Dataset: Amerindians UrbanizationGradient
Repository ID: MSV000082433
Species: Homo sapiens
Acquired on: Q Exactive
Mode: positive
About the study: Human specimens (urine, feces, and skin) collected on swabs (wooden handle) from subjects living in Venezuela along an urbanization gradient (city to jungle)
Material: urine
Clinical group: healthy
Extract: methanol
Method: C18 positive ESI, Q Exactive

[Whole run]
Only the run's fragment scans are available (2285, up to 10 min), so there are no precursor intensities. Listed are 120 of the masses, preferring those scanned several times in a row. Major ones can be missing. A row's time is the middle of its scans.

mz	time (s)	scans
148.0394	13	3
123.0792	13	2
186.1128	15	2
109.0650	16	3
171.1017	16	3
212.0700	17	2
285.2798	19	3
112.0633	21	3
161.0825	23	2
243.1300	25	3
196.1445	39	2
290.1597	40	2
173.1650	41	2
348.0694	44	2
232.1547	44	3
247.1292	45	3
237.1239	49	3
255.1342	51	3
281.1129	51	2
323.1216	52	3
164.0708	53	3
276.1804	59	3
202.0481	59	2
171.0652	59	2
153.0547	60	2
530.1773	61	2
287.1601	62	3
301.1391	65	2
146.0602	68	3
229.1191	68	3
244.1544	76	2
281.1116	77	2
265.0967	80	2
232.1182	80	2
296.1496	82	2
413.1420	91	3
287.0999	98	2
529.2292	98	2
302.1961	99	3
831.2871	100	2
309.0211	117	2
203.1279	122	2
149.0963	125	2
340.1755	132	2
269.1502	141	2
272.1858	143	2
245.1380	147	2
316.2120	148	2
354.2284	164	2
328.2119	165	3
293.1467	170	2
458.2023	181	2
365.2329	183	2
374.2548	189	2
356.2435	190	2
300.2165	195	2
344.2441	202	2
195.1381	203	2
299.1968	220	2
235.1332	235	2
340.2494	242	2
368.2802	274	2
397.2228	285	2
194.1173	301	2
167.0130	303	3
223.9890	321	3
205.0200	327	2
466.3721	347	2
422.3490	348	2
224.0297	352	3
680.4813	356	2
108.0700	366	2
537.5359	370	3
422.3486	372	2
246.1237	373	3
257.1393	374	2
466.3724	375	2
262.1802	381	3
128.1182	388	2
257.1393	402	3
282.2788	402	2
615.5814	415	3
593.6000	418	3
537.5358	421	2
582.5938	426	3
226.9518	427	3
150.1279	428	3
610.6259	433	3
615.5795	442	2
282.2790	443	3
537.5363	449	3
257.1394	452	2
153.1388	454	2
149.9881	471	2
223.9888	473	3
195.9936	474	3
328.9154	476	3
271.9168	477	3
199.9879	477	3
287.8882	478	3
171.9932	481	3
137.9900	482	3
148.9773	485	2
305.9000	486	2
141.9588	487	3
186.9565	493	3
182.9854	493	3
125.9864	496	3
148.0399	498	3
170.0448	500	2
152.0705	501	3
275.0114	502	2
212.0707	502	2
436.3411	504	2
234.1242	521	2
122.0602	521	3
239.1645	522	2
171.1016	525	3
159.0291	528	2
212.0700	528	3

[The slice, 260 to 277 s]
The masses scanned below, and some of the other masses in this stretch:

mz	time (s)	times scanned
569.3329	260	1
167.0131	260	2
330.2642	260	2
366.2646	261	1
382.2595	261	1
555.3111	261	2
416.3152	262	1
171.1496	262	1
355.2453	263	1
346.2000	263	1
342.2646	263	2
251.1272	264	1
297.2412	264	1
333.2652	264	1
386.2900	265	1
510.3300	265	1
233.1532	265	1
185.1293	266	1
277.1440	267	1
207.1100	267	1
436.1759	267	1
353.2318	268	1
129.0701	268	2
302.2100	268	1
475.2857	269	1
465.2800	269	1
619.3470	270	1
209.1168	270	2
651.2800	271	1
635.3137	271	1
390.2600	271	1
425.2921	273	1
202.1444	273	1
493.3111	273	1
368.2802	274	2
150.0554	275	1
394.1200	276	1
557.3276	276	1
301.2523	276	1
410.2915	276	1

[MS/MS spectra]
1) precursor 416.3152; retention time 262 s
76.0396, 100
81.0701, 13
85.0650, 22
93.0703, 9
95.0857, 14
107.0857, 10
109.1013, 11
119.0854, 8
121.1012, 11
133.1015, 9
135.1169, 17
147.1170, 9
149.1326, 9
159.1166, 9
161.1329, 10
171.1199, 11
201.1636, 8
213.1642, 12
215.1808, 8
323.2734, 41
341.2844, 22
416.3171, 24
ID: The ion is C26H42NO3+. Likely class: Steroids and steroid derivatives.

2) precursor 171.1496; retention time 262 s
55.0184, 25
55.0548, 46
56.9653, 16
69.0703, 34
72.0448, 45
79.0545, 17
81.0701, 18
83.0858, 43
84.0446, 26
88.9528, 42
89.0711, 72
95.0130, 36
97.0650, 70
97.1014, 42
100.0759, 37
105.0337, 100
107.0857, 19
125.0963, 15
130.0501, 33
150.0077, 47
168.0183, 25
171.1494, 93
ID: C9H19N2O+; most likely C9H18N2O as [M+H]+. No structure assigned. A better scan would help confirm this.

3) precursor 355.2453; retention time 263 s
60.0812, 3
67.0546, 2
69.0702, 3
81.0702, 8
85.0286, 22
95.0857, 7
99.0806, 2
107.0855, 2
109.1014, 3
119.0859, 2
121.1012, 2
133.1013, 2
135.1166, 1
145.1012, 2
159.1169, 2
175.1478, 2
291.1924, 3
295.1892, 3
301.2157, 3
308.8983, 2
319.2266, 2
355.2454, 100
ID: Low-mass fragments fit 109.1014 C8H13+, 95.0857 C7H11+, 85.0286 C4H5O2+, 81.0702 C6H9+, 60.0812 C3H10N+. No formula scored well. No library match.

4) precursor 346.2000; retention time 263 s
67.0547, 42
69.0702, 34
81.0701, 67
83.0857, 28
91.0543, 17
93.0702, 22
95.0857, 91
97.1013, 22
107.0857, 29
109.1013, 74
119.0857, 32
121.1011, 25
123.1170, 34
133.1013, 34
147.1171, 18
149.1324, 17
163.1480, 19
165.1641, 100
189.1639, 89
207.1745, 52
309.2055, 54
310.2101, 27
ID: Low-mass fragments fit 165.1641 C12H21+, 109.1013 C8H13+, 95.0857 C7H11+, 81.0701 C6H9+, 67.0547 C5H7+. Candidate ion formulas, none certain: C20H28NO4+, score 0.36. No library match.

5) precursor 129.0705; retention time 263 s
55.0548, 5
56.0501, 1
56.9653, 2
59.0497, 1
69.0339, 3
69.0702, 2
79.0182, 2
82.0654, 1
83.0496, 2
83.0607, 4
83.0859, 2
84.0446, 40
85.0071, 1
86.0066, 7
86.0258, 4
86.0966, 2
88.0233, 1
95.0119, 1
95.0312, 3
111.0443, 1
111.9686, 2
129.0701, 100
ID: Tentative composition C10H9+.

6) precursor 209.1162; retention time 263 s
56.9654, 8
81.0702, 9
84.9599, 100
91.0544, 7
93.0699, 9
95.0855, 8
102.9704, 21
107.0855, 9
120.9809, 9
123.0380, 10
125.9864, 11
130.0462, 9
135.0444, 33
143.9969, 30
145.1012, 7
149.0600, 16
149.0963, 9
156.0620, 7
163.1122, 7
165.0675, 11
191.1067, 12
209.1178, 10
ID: Precursor loses H2O to 191.1067. Tentative composition C12H17O3+. A better scan would help confirm this. Much of the strong signal is not assigned to this ion.

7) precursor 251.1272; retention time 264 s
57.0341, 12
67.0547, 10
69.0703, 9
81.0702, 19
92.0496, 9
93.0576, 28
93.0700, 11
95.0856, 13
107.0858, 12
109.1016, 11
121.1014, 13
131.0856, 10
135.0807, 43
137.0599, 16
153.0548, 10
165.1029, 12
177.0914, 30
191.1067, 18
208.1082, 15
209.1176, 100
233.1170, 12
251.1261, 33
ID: Precursor loses H2O to 233.1170, C2H2O to 209.1176, C2H4O2 to 191.1067. Tentative composition C14H19O4+.

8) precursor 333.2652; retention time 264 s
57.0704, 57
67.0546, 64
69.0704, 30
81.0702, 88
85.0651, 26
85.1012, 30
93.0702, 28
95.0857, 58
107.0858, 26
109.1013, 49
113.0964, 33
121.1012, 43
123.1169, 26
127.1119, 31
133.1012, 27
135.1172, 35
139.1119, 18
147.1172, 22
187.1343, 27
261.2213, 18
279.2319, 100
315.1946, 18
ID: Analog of FA 18:1;O2; mass difference +18.0106, +H2O. Ion formula C18H37O5+. The formula is firmer than the structure.

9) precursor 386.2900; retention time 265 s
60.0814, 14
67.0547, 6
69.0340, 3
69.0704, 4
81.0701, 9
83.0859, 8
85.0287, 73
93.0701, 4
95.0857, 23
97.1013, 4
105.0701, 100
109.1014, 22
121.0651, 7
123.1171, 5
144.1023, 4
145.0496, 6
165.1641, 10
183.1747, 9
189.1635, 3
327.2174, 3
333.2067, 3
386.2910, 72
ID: Fragments are those of a acylcarnitine. Mass fits CAR 14:1;O, C21H39NO5, as [M+H]+. Only the carbons, unsaturation and extra oxygens of the chain are known.

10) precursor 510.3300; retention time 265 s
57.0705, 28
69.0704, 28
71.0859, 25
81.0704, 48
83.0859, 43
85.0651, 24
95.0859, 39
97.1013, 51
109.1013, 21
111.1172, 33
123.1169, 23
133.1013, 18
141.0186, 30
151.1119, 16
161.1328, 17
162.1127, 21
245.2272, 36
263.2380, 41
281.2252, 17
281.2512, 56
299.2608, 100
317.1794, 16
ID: The ion is C24H48NO10+.

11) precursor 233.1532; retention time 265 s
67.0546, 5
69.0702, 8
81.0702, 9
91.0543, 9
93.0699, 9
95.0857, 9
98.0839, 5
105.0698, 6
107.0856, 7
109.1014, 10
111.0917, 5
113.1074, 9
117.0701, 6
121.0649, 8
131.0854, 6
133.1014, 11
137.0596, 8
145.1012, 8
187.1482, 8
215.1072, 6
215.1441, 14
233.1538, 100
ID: The ion is C15H21O2+.

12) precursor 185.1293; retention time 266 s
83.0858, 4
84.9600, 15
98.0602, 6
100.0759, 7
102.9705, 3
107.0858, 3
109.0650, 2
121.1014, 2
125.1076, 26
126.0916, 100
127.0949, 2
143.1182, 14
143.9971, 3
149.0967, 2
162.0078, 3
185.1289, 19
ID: Precursor loses C2H2O to 143.1182, C2H4O2 to 125.1076. C9H17N2O2+; most likely C9H16N2O2 as [M+H]+. No structure assigned.
Possible structures for C9H16N2O2 [M+H]+ (probability): N-[3-(2-oxopyrrolidin-1-yl)propyl]acetamide, CC(=O)NCCCN1CCCC1=O: 0.43; not listed: 0.57

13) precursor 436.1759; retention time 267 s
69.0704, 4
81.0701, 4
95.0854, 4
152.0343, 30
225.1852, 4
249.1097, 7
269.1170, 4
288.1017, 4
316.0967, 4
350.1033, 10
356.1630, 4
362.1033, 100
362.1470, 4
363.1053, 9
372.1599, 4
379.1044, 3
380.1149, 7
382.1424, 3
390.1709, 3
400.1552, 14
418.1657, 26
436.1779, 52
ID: The ion is C25H26NO6+.

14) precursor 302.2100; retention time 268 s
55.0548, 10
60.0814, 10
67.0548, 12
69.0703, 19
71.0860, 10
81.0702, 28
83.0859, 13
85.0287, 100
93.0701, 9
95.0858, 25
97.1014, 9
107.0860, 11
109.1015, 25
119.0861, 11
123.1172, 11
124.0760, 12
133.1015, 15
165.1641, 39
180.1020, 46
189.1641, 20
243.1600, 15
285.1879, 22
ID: Low-mass fragments fit 165.1641 C12H21+, 109.1015 C8H13+, 95.0858 C7H11+, 85.0287 C4H5O2+, 81.0702 C6H9+. No formula scored well. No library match.

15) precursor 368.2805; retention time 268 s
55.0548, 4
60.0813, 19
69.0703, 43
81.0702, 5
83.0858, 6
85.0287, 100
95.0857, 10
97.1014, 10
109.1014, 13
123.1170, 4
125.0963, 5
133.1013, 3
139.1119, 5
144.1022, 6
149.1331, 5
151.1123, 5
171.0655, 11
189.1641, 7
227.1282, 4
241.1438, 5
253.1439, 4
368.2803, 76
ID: Level 3: related to CAR 18:2, with -C4H8 (-56.0626 Da). Ion C21H38NO4+, neutral C21H37NO4. Likely change: C4H8 fewer (shorter chain). The scaffold is a hypothesis.

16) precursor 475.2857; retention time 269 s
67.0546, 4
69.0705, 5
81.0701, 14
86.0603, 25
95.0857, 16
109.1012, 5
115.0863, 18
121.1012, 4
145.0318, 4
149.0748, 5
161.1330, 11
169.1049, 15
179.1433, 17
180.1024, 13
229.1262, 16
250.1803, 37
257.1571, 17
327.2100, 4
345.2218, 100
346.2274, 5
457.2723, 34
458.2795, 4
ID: C23H43N2O6S+; most likely C23H42N2O6S as [M+H]+. No structure assigned.

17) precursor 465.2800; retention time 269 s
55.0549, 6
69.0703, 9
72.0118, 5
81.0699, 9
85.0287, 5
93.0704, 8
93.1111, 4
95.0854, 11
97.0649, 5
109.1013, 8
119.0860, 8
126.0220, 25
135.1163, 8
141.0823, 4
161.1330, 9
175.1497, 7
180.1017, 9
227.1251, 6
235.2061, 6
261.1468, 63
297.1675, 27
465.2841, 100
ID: Low-mass fragments fit 161.1330 C12H17+, 135.1163 C10H15+, 95.0854 C7H11+, 81.0699 C6H9+, 69.0703 C5H9+. No formula scored well. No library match.

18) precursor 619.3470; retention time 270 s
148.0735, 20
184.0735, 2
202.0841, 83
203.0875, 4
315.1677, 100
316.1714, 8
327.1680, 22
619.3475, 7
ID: [M+Na]+ of C33H48N4O6, probably Stercobilinogen, CCC1C(=O)NC(Cc2[nH]c(Cc3[nH]c(CC4NC(=O)C(C)C4CC)c(C)c3CCC(=O)O)c(CCC(=O)O)c2C)C1C.
Possible structures for C33H48N4O6 [M+Na]+ (probability): Stercobilinogen, CCC1C(=O)NC(Cc2[nH]c(Cc3[nH]c(CC4NC(=O)C(C)C4CC)c(C)c3CCC(=O)O)c(CCC(=O)O)c2C)C1C: 0.77; not listed: 0.23

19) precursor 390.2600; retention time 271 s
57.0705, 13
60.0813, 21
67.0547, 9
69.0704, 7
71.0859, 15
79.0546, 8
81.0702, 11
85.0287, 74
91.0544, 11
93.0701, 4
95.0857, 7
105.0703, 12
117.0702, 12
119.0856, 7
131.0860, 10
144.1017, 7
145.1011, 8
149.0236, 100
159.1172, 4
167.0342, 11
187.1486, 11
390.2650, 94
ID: Low-mass fragments fit 117.0702 C9H9+, 85.0287 C4H5O2+, 71.0859 C5H11+, 60.0813 C3H10N+, 57.0705 C4H9+. No formula scored well. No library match.

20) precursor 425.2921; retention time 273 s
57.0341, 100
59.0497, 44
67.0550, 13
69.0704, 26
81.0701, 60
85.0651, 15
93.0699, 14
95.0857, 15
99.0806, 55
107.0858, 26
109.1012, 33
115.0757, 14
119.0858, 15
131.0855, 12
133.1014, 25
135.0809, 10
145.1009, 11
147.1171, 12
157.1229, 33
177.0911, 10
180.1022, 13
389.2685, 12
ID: C24H41O6+; most likely C24H40O6 as [M+H]+. No structure assigned.

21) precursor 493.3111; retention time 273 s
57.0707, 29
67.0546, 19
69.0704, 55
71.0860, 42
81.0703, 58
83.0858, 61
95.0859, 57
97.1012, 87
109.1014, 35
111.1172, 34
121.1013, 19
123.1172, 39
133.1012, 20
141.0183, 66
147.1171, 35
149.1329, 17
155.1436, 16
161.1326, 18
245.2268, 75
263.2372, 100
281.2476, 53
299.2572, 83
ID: Low-mass fragments fit 97.1012 C7H13+, 95.0859 C7H11+, 83.0858 C6H11+, 81.0703 C6H9+, 69.0704 C5H9+. Candidate ion formulas, none certain: C27H45N2O4S+, score 0.09; C25H50O5PS+, score 0.08. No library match.

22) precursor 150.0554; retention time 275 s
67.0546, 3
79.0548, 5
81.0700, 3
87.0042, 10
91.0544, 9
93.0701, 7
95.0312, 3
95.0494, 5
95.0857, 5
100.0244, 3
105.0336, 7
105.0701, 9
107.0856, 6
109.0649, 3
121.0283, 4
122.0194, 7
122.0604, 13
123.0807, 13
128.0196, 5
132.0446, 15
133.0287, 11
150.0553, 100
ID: Precursor loses NH3 to 133.0287, H2O to 132.0446, CO to 122.0604, CH3NO to 105.0336. The ion is C8H8NO2+.

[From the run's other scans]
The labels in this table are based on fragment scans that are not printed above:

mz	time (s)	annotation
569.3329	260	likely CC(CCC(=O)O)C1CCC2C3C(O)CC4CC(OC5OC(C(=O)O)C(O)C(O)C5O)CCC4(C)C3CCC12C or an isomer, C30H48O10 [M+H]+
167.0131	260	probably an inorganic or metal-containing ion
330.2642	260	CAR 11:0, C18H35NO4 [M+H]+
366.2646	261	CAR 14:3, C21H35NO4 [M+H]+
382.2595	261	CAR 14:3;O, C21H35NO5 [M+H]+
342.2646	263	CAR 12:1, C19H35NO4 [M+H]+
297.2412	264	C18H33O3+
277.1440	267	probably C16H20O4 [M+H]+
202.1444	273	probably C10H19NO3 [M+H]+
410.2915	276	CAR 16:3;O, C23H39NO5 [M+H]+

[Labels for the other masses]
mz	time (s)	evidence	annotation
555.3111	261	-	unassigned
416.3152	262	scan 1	C26H42NO3+
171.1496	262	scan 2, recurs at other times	probably C9H18N2O [M+H]+ (perhaps background, or a peak's tail)
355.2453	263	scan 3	unassigned
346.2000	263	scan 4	unassigned
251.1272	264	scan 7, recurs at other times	tentatively C14H19O4+ (perhaps background, or a peak's tail)
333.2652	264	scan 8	C18H37O5+
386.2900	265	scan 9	CAR 14:1;O, C21H39NO5 [M+H]+
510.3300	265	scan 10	C24H48NO10+
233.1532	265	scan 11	C15H21O2+
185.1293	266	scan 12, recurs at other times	probably C9H16N2O2 [M+H]+ (perhaps background, or a peak's tail)
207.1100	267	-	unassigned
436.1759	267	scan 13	C25H26NO6+
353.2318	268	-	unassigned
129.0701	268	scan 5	tentatively C10H9+
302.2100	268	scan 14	unassigned
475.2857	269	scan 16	probably C23H42N2O6S [M+H]+
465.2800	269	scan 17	unassigned
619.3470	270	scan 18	likely Stercobilinogen, C33H48N4O6 [M+Na]+
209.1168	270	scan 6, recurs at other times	tentatively C12H17O3+ (the spectrum may be mixed) (perhaps background, or a peak's tail)
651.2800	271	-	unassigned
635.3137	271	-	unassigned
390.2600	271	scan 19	unassigned
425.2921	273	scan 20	probably C24H40O6 [M+H]+
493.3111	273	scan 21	unassigned
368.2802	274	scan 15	C21H38NO4+
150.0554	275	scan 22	probably C8H8NO2+
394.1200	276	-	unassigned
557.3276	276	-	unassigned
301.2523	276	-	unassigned